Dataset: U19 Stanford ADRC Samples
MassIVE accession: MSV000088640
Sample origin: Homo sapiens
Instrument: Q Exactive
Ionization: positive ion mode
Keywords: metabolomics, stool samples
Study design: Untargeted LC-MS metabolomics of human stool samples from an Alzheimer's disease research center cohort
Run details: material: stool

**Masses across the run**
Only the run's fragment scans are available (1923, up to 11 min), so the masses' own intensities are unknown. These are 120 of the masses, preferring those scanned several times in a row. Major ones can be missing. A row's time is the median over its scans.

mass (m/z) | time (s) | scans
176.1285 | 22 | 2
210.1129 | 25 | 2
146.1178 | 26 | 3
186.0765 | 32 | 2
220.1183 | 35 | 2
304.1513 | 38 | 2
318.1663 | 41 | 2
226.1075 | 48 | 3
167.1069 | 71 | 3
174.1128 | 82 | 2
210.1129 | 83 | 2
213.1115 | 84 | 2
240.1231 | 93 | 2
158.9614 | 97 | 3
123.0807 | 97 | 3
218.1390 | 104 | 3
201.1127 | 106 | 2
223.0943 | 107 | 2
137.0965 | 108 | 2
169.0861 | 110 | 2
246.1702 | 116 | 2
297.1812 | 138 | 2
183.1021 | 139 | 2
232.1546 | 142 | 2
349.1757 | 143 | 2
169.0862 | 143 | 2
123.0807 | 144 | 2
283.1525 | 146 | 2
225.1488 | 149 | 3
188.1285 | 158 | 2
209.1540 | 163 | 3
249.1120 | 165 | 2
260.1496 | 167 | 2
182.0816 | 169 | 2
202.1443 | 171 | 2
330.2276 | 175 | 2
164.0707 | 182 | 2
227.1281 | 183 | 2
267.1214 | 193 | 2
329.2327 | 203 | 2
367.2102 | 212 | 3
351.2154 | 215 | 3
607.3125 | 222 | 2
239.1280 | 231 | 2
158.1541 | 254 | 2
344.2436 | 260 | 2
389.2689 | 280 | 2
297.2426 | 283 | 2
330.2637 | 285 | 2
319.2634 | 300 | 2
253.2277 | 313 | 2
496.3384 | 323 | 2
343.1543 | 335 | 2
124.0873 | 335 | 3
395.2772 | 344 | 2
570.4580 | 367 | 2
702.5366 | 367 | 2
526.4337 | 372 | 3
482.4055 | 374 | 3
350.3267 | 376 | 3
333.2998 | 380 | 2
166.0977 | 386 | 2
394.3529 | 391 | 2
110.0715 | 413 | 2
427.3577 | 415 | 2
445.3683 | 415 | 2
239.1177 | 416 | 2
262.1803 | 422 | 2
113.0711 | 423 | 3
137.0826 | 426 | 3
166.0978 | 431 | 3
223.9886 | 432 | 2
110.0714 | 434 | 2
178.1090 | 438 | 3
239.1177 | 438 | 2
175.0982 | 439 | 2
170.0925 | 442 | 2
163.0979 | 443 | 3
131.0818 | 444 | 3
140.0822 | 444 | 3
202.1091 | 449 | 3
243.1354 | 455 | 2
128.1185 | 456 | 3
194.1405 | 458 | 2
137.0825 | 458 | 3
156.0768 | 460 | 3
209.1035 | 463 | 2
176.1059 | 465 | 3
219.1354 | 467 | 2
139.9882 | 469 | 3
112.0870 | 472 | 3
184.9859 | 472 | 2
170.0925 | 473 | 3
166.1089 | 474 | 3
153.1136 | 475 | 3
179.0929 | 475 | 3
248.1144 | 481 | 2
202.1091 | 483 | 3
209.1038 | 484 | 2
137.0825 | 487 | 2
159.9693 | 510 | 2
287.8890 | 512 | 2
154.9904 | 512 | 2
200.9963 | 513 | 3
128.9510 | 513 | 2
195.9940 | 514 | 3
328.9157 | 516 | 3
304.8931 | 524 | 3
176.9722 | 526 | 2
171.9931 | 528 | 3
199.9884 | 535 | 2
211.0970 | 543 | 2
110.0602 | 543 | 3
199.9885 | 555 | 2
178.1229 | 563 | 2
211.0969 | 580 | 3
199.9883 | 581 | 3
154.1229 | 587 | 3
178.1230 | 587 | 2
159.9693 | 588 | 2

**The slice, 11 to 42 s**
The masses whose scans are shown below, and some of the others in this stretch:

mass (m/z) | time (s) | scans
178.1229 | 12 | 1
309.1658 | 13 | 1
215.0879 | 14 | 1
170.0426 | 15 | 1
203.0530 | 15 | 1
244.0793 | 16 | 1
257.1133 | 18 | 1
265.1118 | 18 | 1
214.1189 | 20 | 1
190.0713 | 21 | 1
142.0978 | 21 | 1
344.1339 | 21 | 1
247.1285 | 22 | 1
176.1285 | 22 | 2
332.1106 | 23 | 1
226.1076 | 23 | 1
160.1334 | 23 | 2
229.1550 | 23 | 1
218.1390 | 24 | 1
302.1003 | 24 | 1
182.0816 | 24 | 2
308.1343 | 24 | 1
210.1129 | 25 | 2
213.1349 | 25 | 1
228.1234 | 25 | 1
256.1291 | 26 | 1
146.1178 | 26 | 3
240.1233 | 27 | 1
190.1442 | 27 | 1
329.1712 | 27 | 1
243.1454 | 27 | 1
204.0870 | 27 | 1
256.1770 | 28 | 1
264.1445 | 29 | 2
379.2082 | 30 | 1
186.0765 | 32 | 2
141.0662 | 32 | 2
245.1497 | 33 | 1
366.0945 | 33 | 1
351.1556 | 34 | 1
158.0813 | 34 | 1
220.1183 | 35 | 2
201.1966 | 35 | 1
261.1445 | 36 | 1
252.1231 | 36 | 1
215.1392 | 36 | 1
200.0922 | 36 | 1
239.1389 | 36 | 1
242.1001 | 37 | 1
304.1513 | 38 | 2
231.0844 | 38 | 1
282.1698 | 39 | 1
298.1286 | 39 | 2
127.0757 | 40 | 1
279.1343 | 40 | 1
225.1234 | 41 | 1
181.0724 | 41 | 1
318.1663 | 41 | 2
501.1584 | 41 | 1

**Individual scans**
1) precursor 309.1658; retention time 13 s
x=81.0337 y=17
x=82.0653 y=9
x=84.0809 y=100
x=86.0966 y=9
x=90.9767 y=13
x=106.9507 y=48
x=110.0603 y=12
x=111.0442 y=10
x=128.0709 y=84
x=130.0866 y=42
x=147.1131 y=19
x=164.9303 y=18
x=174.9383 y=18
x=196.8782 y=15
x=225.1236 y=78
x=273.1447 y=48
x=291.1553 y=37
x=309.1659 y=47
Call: [M+H]+ of C12H24N2O7. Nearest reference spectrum fructosyl-lysine, NC(CCCCNCC(=O)C(O)C(O)C(O)CO)C(=O)O; the fit is partial, so an isomer is as likely. (Organic acids and derivatives > Carboxylic acids and derivatives).
Assigned peaks:
  81.0337 C5H5O+
  82.0653 C5H8N+
  84.0809 C5H10N+
  86.0966 C5H12N+
  110.0603 C6H8NO+
  111.0442 C6H7O2+
  128.0709 C6H10NO2+
  130.0866 C6H12NO2+
  147.1131 C6H15N2O2+
  225.1236 C11H17N2O3+
  273.1447 C12H21N2O5+ (2 H2O lost)
  291.1553 C12H23N2O6+ (H2O lost)
  309.1659 precursor

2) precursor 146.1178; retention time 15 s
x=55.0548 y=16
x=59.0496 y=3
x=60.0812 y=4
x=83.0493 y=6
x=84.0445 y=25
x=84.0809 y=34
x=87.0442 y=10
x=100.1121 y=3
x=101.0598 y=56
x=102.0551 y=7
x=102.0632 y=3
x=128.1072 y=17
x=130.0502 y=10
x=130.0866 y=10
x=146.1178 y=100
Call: The ion is C7H16NO2+. Estimated probability 1.00.
Assigned peaks:
  55.0548 C4H7+ (C3H9NO2 lost)
  59.0496 C3H7O+ (C4H9NO lost)
  60.0812 C3H10N+ (C4H6O2 lost)
  83.0493 C5H7O+
  84.0445 C4H6NO+
  84.0809 C5H10N+ (C2H6O2 lost)
  87.0442 C4H7O2+ (C3H9N lost)
  100.1121 C6H14N+ (CH2O2 lost)
  101.0598 C5H9O2+ (C2H7N lost)
  102.0551 C4H8NO2+ (C3H8 lost)
  128.1072 C7H14NO+ (H2O lost)
  130.0866 C6H12NO2+ (CH4 lost)
  146.1178 precursor

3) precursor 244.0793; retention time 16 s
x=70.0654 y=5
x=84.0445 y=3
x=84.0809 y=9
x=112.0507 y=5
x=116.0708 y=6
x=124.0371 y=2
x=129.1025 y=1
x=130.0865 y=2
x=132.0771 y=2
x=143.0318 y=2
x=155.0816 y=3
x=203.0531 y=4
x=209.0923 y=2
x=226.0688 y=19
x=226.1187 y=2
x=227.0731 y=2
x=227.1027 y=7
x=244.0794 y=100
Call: Likely formula C8H15NO6 ([M+Na]+, ion C8H15NNaO6+). Estimated probability 0.94. Class: Organooxygen compounds.
Chance of each structure for C8H15NO6 [M+Na]+:
  C=C(O)NC1C(O)OC(CO)C(O)C1O (0.08)
  N-Acetyl-D-Mannosamine, CC(=O)NC(C=O)C(O)C(O)C(O)CO (0.04)
  something else (0.88)
Assigned peaks:
  70.0654 C4H8N+
  84.0445 C4H6NO+
  84.0809 C5H10N+
  116.0708 C5H10NO2+
  124.0371 C4H7NNaO2+
  130.0865 C6H12NO2+
  143.0318 C4H8NaO4+
  203.0531 C6H12NaO6+ (C2H3N lost)
  226.0688 C8H13NNaO5+ (H2O lost)
  244.0794 precursor

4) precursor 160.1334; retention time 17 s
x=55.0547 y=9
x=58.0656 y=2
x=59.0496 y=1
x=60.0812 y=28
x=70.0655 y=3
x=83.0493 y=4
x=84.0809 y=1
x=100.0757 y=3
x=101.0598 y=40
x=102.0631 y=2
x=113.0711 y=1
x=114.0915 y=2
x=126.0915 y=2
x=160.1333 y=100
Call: The ion is C8H18NO2+. Estimated probability 1.00.
Assigned peaks:
  55.0547 C4H7+
  58.0656 C3H8N+
  60.0812 C3H10N+
  70.0655 C4H8N+ (C4H10O2 lost)
  83.0493 C5H7O+
  100.0757 C5H10NO+ (C3H8O lost)
  101.0598 C5H9O2+ (C3H9N lost)
  114.0915 C6H12NO+ (C2H6O lost)
  126.0915 C7H12NO+
  160.1333 precursor

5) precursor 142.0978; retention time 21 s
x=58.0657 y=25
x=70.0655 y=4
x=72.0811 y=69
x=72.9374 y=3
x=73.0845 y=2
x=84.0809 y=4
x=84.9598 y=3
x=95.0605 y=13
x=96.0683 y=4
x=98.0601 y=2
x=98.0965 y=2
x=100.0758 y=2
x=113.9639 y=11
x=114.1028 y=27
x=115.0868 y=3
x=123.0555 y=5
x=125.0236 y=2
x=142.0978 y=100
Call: The ion is C6H12N3O+. Estimated probability 0.95.
Chance of each structure for C6H11N3O [M+H]+:
  2-imino-1,5,5-trimethylimidazolidin-4-one, CN1C(=N)NC(=O)C1(C)C (0.31)
  something else (0.69)
Assigned peaks:
  58.0657 C3H8N+ (C3H4N2O lost)
  70.0655 C4H8N+ (C2H4N2O lost)
  72.0811 C4H10N+ (C2H2N2O lost)
  84.0809 C5H10N+ (CH2N2O lost)
  95.0605 C5H7N2+ (CH5NO lost)
  114.1028 C5H12N3+ (CO lost)
  115.0868 C5H11N2O+ (HCN lost)
  142.0978 precursor

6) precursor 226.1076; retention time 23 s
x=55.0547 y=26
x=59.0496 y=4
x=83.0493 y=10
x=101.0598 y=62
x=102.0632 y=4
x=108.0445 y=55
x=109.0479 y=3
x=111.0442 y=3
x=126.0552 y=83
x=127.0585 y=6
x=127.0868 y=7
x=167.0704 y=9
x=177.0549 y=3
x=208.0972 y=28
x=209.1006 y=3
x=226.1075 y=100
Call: The ion is C11H16NO4+. Estimated probability 1.00.
Assigned peaks:
  55.0547 C4H7+
  59.0496 C3H7O+
  83.0493 C5H7O+
  101.0598 C5H9O2+
  108.0445 C6H6NO+
  126.0552 C6H8NO2+
  167.0704 C9H11O3+ (C2H5NO lost)
  208.0972 C11H14NO3+ (H2O lost)
  226.1075 precursor

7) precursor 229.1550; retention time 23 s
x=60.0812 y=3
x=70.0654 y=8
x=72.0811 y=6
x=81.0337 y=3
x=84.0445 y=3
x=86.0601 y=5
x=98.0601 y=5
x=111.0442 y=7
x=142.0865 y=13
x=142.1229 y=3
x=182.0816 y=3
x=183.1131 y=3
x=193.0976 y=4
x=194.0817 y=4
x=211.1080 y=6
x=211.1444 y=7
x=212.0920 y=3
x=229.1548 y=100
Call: Likely formula C11H20N2O3 ([M+H]+, ion C11H21N2O3+). Estimated probability 0.84.
Assigned peaks:
  60.0812 C3H10N+
  70.0654 C4H8N+
  72.0811 C4H10N+
  81.0337 C5H5O+
  84.0445 C4H6NO+
  86.0601 C4H8NO+
  98.0601 C5H8NO+
  111.0442 C6H7O2+
  142.0865 C7H12NO2+ (C4H9NO lost)
  142.1229 C8H16NO+ (C3H5NO2 lost)
  183.1131 C9H15N2O2+ (C2H6O lost)
  211.1444 C11H19N2O2+ (H2O lost)
  229.1548 precursor

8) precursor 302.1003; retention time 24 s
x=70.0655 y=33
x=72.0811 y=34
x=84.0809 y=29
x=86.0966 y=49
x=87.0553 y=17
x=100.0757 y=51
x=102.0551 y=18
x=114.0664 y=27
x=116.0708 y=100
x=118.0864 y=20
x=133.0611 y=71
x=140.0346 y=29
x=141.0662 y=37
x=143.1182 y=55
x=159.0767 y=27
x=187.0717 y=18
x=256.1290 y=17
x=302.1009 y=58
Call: Likely formula C11H21NO6 ([M+K]+, ion C11H21KNO6+). Estimated probability 0.91. Class: Carboxylic acids and derivatives. This ion alone may not settle the call.
Assigned peaks:
  70.0655 C4H8N+
  72.0811 C4H10N+
  84.0809 C5H10N+
  86.0966 C5H12N+
  100.0757 C5H10NO+
  102.0551 C4H8NO2+
  116.0708 C5H10NO2+
  118.0864 C5H12NO2+
  140.0346 C6H6NO3+
  302.1009 precursor

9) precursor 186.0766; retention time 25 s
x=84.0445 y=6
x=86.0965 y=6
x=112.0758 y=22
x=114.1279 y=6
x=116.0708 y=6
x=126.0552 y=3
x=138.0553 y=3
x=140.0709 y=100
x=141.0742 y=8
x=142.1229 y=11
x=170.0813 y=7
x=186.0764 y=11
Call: The ion is C8H12NO4+. Estimated probability 1.00.
Chance of each structure for C8H11NO4 [M+H]+:
  1-(2-oxopropanoyl)pyrrolidine-2-carboxylic acid, CC(=O)C(=O)N1CCCC1C(=O)O (0.23)
  something else (0.77)
Assigned peaks:
  84.0445 C4H6NO+
  86.0965 C5H12N+ (C3O4 lost)
  112.0758 C6H10NO+ (C2H2O3 lost)
  116.0708 C5H10NO2+ (C3H2O2 lost)
  140.0709 C7H10NO2+ (CH2O2 lost)
  186.0764 precursor

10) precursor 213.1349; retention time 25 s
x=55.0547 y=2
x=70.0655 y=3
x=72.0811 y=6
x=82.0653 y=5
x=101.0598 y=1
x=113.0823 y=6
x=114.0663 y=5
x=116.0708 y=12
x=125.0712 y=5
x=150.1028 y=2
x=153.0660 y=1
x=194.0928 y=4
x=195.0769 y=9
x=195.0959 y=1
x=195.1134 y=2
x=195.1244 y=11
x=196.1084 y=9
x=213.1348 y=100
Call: Likely formula C9H16N4O2 ([M+H]+, ion C9H17N4O2+). Estimated probability 0.85.
Assigned peaks:
  55.0547 C4H7+
  70.0655 C4H8N+
  72.0811 C4H10N+
  82.0653 C5H8N+
  101.0598 C5H9O2+
  113.0823 C4H9N4+
  114.0663 C4H8N3O+ (C5H9NO lost)
  116.0708 C5H10NO2+ (C4H7N3 lost)
  125.0712 C6H9N2O+ (C3H8N2O lost)
  150.1028 C8H12N3+ (CH5NO2 lost)
  153.0660 C7H9N2O2+ (C2H8N2 lost)
  195.1244 C9H15N4O+ (H2O lost)
  196.1084 C9H14N3O2+ (NH3 lost)
  213.1348 precursor

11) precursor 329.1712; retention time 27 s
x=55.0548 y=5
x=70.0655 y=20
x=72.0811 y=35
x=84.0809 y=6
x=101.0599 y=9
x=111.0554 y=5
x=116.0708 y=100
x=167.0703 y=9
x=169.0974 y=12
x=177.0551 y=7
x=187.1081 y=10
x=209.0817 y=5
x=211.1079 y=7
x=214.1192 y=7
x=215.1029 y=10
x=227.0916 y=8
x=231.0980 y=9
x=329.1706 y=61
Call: Best ion formula, uncertain: C15H25N2O6+. Estimated probability 0.72.
Assigned peaks:
  55.0548 C4H7+
  70.0655 C4H8N+
  72.0811 C4H10N+
  84.0809 C5H10N+
  101.0599 C5H9O2+
  111.0554 C5H7N2O+
  116.0708 C5H10NO2+
  167.0703 C9H11O3+
  169.0974 C8H13N2O2+
  177.0551 C10H9O3+
  187.1081 C8H15N2O3+
  209.0817 C11H13O4+
  211.1079 C10H15N2O3+
  215.1029 C9H15N2O4+
  227.0916 C11H15O5+
  231.0980 C9H15N2O5+ (C6H10O lost)
  329.1706 precursor

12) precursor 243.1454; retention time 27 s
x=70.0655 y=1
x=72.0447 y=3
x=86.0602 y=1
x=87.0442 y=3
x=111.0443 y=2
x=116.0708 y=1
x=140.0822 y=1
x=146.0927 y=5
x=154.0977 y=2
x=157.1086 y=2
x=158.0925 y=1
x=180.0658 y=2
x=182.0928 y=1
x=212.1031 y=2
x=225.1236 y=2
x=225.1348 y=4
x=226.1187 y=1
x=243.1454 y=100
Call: Likely formula C10H18N4O3 ([M+H]+, ion C10H19N4O3+). Estimated probability 0.84.
Assigned peaks:
  70.0655 C4H8N+
  72.0447 C3H6NO+
  86.0602 C4H8NO+
  87.0442 C4H7O2+
  111.0443 C6H7O2+
  116.0708 C5H10NO2+
  140.0822 C6H10N3O+
  146.0927 C5H12N3O2+ (C5H7NO lost)
  154.0977 C7H12N3O+ (C3H7NO2 lost)
  157.1086 C6H13N4O+ (C4H6O2 lost)
  158.0925 C6H12N3O2+ (C4H7NO lost)
  182.0928 C8H12N3O2+ (C2H7NO lost)
  212.1031 C9H14N3O3+ (CH5N lost)
  225.1348 C10H17N4O2+ (H2O lost)
  226.1187 C10H16N3O3+ (NH3 lost)
  243.1454 precursor

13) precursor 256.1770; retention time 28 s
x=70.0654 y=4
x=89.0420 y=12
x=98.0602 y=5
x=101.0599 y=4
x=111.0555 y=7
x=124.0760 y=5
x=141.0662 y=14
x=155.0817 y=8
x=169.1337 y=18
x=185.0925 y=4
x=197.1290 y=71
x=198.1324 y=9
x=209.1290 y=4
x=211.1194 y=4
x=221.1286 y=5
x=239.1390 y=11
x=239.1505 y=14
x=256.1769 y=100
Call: Likely formula C11H21N5O2 ([M+H]+, ion C11H22N5O2+). Estimated probability 0.75. Class: Carboxylic acids and derivatives.
Chance of each structure for C11H21N5O2 [M+H]+:
  CC(C)C1NC(=O)C(CCCNC(=N)N)NC1=O (in silico) (0.13)
  NC(N)=NCCCCNC(=O)C1CCCN1C=O (0.08)
  something else (0.79)
Assigned peaks:
  70.0654 C4H8N+
  98.0602 C5H8NO+
  101.0599 C5H9O2+
  111.0555 C5H7N2O+
  124.0760 C7H10NO+
  141.0662 C6H9N2O2+
  155.0817 C7H11N2O2+
  169.1337 C9H17N2O+ (C2H5N3O lost)
  197.1290 C10H17N2O2+ (CH5N3 lost)
  211.1194 C9H15N4O2+ (C2H7N lost)
  239.1505 C11H19N4O2+ (NH3 lost)
  256.1769 precursor

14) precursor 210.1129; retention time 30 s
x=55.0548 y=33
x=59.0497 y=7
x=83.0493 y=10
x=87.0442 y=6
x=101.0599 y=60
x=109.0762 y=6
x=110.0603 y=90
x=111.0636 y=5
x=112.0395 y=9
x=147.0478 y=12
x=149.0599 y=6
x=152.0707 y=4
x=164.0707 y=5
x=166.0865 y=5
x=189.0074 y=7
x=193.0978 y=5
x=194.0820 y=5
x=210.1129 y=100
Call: The ion is C11H16NO3+. Estimated probability 0.97.
Assigned peaks:
  55.0548 C4H7+
  59.0497 C3H7O+
  83.0493 C5H7O+
  87.0442 C4H7O2+
  101.0599 C5H9O2+
  110.0603 C6H8NO+
  112.0395 C5H6NO2+ (C6H10O lost)
  149.0599 C9H9O2+ (C2H7NO lost)
  152.0707 C8H10NO2+ (C3H6O lost)
  164.0707 C9H10NO2+ (C2H6O lost)
  166.0865 C9H12NO2+ (C2H4O lost)
  194.0820 C10H12NO3+ (CH4 lost)
  210.1129 precursor

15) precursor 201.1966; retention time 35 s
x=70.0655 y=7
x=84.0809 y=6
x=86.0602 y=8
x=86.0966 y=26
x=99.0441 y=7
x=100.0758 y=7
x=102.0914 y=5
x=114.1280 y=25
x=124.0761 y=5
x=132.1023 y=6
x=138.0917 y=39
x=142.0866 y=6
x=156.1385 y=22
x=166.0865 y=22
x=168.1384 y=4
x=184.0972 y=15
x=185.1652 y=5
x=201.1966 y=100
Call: Best ion formula, uncertain: C11H25N2O+. Estimated probability 0.61.
Chance of each structure for C11H24N2O [M+H]+:
  N-[5-(ethylamino)pentyl]-2-methylpropanamide, CCNCCCCCNC(=O)C(C)C (0.12)
  something else (0.88)
Assigned peaks:
  70.0655 C4H8N+
  84.0809 C5H10N+
  86.0602 C4H8NO+
  86.0966 C5H12N+
  100.0758 C5H10NO+
  102.0914 C5H12NO+ (C6H13N lost)
  114.1280 C7H16N+ (C4H9NO lost)
  156.1385 C9H18NO+ (C2H7N lost)
  185.1652 C10H21N2O+ (CH4 lost)
  201.1966 precursor

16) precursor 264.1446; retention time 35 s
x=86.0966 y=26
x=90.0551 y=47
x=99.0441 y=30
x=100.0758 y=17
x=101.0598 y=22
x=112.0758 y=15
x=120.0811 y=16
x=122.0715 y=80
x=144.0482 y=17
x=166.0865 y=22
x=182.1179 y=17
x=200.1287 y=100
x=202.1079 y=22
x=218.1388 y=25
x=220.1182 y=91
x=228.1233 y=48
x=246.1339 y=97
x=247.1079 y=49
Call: Appears at about the same time as scan 8, and the two masses fit one molecule, C11H21NO6, as [M+K]+ there and [M+H]+ here. The ion is then C11H22NO6+.
Assigned peaks:
  86.0966 C5H12N+
  90.0551 C3H8NO2+
  99.0441 C5H7O2+
  100.0758 C5H10NO+
  101.0598 C5H9O2+
  112.0758 C6H10NO+
  120.0811 C8H10N+
  166.0865 C9H12NO2+
  182.1179 C10H16NO2+
  200.1287 C10H18NO3+ (CH2O2 + H2O lost)
  202.1079 C9H16NO4+ (C2H6O2 lost)
  218.1388 C10H20NO4+ (CH2O2 lost)
  220.1182 C9H18NO5+ (C2H4O lost)
  228.1233 C11H18NO4+ (2 H2O lost)
  246.1339 C11H20NO5+ (H2O lost)

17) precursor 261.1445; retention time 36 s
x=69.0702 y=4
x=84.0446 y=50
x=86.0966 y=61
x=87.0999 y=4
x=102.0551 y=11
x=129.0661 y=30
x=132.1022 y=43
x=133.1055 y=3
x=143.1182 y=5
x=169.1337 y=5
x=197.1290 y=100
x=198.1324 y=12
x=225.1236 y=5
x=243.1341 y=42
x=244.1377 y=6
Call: Likely formula C11H20N2O5 ([M+H]+, ion C11H21N2O5+). Estimated probability 0.98. Class: Carboxylic acids and derivatives.
Chance of each structure for C11H20N2O5 [M+H]+:
  glutamylisoleucine, CCC(C)C(NC(=O)C(N)CCC(=O)O)C(=O)O (0.43)
  Glu-Leu, CC(C)CC(NC(=O)C(N)CCC(=O)O)C(=O)O (0.03)
  gamma-Glu-Ile, CCC(C)C(NC(=O)CCC(N)C(=O)O)C(=O)O (0.03)
  something else (0.51)
Assigned peaks:
  84.0446 C4H6NO+
  86.0966 C5H12N+
  102.0551 C4H8NO2+
  129.0661 C5H9N2O2+
  132.1022 C6H14NO2+
  143.1182 C7H15N2O+
  169.1337 C9H17N2O+ (C2H4O4 lost)
  197.1290 C10H17N2O2+ (CH2O2 + H2O lost)
  225.1236 C11H17N2O3+ (2 H2O lost)
  243.1341 C11H19N2O4+ (H2O lost)

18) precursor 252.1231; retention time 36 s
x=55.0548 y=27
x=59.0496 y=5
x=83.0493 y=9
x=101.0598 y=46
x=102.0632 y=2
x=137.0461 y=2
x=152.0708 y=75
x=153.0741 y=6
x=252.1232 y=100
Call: The ion is C13H18NO4+. Estimated probability 1.00.
Assigned peaks:
  55.0548 C4H7+
  59.0496 C3H7O+
  83.0493 C5H7O+
  101.0598 C5H9O2+
  152.0708 C8H10NO2+
  252.1232 precursor

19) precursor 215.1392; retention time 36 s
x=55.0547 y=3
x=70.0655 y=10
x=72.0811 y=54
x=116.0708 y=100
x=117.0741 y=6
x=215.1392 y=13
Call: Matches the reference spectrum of Valylproline. Formula C10H18N2O3, ion [M+H]+, structure CC(C)C(N)C(=O)N1CCCC1C(=O)O. Compound class: Carboxylic acids and derivatives.
Assigned peaks:
  55.0547 C4H7+
  70.0655 C4H8N+ pyrrolinium (proline/pyrrolidine immonium)
  72.0811 C4H10N+ valine immonium
  116.0708 C5H10NO2+ from *N1CCCC1C(=O)O
  215.1392 precursor

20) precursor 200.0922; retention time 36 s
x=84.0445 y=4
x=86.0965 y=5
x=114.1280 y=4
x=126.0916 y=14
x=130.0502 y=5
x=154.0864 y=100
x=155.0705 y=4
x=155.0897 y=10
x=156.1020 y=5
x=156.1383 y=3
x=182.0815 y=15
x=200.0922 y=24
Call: Best ion formula, uncertain: C9H14NO4+. Estimated probability 0.89.
Assigned peaks:
  84.0445 C4H6NO+
  86.0965 C5H12N+
  126.0916 C7H12NO+ (C2H2O3 lost)
  130.0502 C5H8NO3+ (C4H6O lost)
  154.0864 C8H12NO2+ (CH2O2 lost)
  155.0705 C8H11O3+ (CH3NO lost)
  156.1020 C8H14NO2+ (CO2 lost)
  182.0815 C9H12NO3+ (H2O lost)
  200.0922 precursor

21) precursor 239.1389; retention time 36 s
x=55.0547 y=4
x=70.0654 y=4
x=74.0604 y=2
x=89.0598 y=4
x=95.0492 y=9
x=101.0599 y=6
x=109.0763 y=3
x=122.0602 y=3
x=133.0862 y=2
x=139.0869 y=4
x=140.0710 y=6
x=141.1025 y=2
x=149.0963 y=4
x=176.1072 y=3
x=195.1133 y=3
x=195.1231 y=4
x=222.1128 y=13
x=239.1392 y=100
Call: Best ion formula, uncertain: C12H19N2O3+. Estimated probability 0.88.
Assigned peaks:
  55.0547 C4H7+
  70.0654 C4H8N+
  74.0604 C3H8NO+
  95.0492 C6H7O+
  101.0599 C5H9O2+
  109.0763 C6H9N2+
  122.0602 C7H8NO+
  139.0869 C7H11N2O+
  140.0710 C7H10NO2+ (C5H9NO lost)
  141.1025 C7H13N2O+ (C5H6O2 lost)
  149.0963 C10H13O+ (C2H6N2O2 lost)
  176.1072 C11H14NO+ (CH5NO2 lost)
  195.1133 C10H15N2O2+ (C2H4O lost)
  222.1128 C12H16NO3+ (NH3 lost)
  239.1392 precursor

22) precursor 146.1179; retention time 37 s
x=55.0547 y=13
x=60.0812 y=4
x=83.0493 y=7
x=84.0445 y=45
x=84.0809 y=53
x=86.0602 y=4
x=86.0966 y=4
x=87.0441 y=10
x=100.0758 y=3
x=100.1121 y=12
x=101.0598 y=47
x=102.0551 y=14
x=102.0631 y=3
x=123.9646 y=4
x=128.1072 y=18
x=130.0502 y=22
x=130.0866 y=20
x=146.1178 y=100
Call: The ion is C7H16NO2+. Estimated probability 1.00.
Assigned peaks:
  55.0547 C4H7+ (C3H9NO2 lost)
  60.0812 C3H10N+ (C4H6O2 lost)
  83.0493 C5H7O+
  84.0445 C4H6NO+
  84.0809 C5H10N+ (C2H6O2 lost)
  86.0602 C4H8NO+ (C3H8O lost)
  86.0966 C5H12N+ (C2H4O2 lost)
  87.0441 C4H7O2+ (C3H9N lost)
  100.0758 C5H10NO+ (C2H6O lost)
  100.1121 C6H14N+ (CH2O2 lost)
  101.0598 C5H9O2+ (C2H7N lost)
  102.0551 C4H8NO2+ (C3H8 lost)
  128.1072 C7H14NO+ (H2O lost)
  130.0866 C6H12NO2+ (CH4 lost)
  146.1178 precursor

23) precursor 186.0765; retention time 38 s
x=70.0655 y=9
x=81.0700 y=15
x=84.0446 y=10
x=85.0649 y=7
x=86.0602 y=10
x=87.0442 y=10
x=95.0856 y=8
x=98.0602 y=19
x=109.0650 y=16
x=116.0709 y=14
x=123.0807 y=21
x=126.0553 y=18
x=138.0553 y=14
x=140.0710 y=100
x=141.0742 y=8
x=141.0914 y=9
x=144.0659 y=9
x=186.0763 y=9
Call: Likely formula C8H11NO4 ([M+H]+, ion C8H12NO4+). Estimated probability 0.85.
Assigned peaks:
  70.0655 C4H8N+
  81.0700 C6H9+
  84.0446 C4H6NO+
  85.0649 C5H9O+
  86.0602 C4H8NO+
  87.0442 C4H7O2+ (C4H5NO2 lost)
  95.0856 C7H11+ (CHNO4 lost)
  98.0602 C5H8NO+ (C3H4O3 lost)
  109.0650 C7H9O+ (CH3NO3 lost)
  116.0709 C5H10NO2+ (C3H2O2 lost)
  126.0553 C6H8NO2+ (C2H4O2 lost)
  138.0553 C7H8NO2+ (CH4O2 lost)
  140.0710 C7H10NO2+ (CH2O2 lost)
  144.0659 C6H10NO3+ (C2H2O lost)
  186.0763 precursor

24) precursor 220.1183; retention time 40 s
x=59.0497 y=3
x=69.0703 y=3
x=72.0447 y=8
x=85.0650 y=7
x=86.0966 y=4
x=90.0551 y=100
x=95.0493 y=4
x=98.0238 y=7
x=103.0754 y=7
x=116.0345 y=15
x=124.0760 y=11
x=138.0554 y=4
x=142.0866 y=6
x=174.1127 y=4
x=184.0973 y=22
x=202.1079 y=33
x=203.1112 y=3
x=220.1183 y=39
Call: [M+H]+ of pantothenic acid (C9H17NO5); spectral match. CC(C)(CO)C(O)C(=O)NCCC(=O)O. Belongs to Organooxygen compounds.
Assigned peaks:
  59.0497 C3H7O+
  69.0703 C5H9+
  72.0447 C3H6NO+
  85.0650 C5H9O+
  86.0966 C5H12N+
  90.0551 C3H8NO2+
  95.0493 C6H7O+
  98.0238 C4H4NO2+
  103.0754 C5H11O2+ from *C(O)C(C)(C)CO
  116.0345 C4H6NO3+ from *C(=O)NCCC(=O)O
  124.0760 C7H10NO+
  142.0866 C7H12NO2+ (C2H6O3 lost)
  174.1127 C8H16NO3+ (CH2O2 lost)
  184.0973 C9H14NO3+ (2 H2O lost)
  202.1079 C9H16NO4+ (H2O lost)
  220.1183 precursor

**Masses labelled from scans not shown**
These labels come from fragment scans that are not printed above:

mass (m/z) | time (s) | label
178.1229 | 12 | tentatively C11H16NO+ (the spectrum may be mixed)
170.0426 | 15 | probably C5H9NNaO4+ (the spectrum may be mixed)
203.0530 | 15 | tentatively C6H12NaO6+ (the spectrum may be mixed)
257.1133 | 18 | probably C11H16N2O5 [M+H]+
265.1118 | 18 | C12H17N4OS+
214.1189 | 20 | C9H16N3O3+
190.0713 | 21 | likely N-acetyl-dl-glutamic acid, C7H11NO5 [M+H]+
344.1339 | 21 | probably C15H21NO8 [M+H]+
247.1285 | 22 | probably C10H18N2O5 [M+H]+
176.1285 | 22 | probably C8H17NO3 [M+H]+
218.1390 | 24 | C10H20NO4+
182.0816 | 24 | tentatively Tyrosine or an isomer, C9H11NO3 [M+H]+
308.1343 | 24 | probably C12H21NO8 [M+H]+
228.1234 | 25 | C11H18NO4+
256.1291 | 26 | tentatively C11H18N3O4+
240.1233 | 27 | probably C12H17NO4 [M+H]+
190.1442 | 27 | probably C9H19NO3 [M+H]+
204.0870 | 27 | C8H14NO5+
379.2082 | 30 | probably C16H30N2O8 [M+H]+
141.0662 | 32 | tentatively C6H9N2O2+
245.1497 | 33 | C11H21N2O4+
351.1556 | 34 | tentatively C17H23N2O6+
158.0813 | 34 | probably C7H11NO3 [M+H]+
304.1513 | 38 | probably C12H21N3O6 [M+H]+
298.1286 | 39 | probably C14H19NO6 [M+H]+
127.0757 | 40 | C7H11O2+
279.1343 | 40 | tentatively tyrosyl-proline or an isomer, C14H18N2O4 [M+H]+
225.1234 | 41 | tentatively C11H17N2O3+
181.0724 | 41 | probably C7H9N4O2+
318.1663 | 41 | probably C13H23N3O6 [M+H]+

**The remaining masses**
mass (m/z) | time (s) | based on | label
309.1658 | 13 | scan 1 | tentatively fructosyl-lysine or an isomer, C12H24N2O7 [M+H]+
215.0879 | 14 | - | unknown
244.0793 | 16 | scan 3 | probably C8H15NO6 [M+Na]+
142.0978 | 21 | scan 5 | C6H12N3O+
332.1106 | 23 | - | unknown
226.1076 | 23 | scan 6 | C11H16NO4+
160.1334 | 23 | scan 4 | C8H18NO2+
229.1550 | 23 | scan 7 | probably C11H20N2O3 [M+H]+
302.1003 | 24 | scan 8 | probably C11H21NO6 [M+K]+
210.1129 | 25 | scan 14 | C11H16NO3+
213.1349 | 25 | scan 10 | probably C9H16N4O2 [M+H]+
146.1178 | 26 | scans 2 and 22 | C7H16NO2+
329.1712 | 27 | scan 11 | tentatively C15H25N2O6+
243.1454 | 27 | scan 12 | probably C10H18N4O3 [M+H]+
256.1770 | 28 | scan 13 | probably C11H21N5O2 [M+H]+
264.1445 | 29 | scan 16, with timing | probably [M+H]+ of the molecule that gives 302.1003 (C11H21NO6)
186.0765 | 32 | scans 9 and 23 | probably C8H11NO4 [M+H]+
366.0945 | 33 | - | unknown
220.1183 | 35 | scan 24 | putatively pantothenic acid, C9H17NO5 [M+H]+
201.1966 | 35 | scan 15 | tentatively C11H25N2O+
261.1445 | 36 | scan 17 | probably C11H20N2O5 [M+H]+
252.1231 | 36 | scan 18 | C13H18NO4+
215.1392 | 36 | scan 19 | putatively Valylproline, C10H18N2O3 [M+H]+
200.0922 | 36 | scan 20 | tentatively C9H14NO4+
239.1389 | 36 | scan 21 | tentatively C12H19N2O3+
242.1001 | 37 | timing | probably [M+Na]+ of the molecule that gives 220.1183 (putatively pantothenic acid)
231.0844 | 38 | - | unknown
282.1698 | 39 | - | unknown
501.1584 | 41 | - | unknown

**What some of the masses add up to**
- At 24 s, 2 masses probably come from one molecule, C11H21NO6: 302.1003 [M+K]+ and 264.1445 [M+H]+.
- At 35 s, 2 masses probably come from one molecule, putatively pantothenic acid (C9H17NO5): 220.1183 [M+H]+ and 242.1001 [M+Na]+.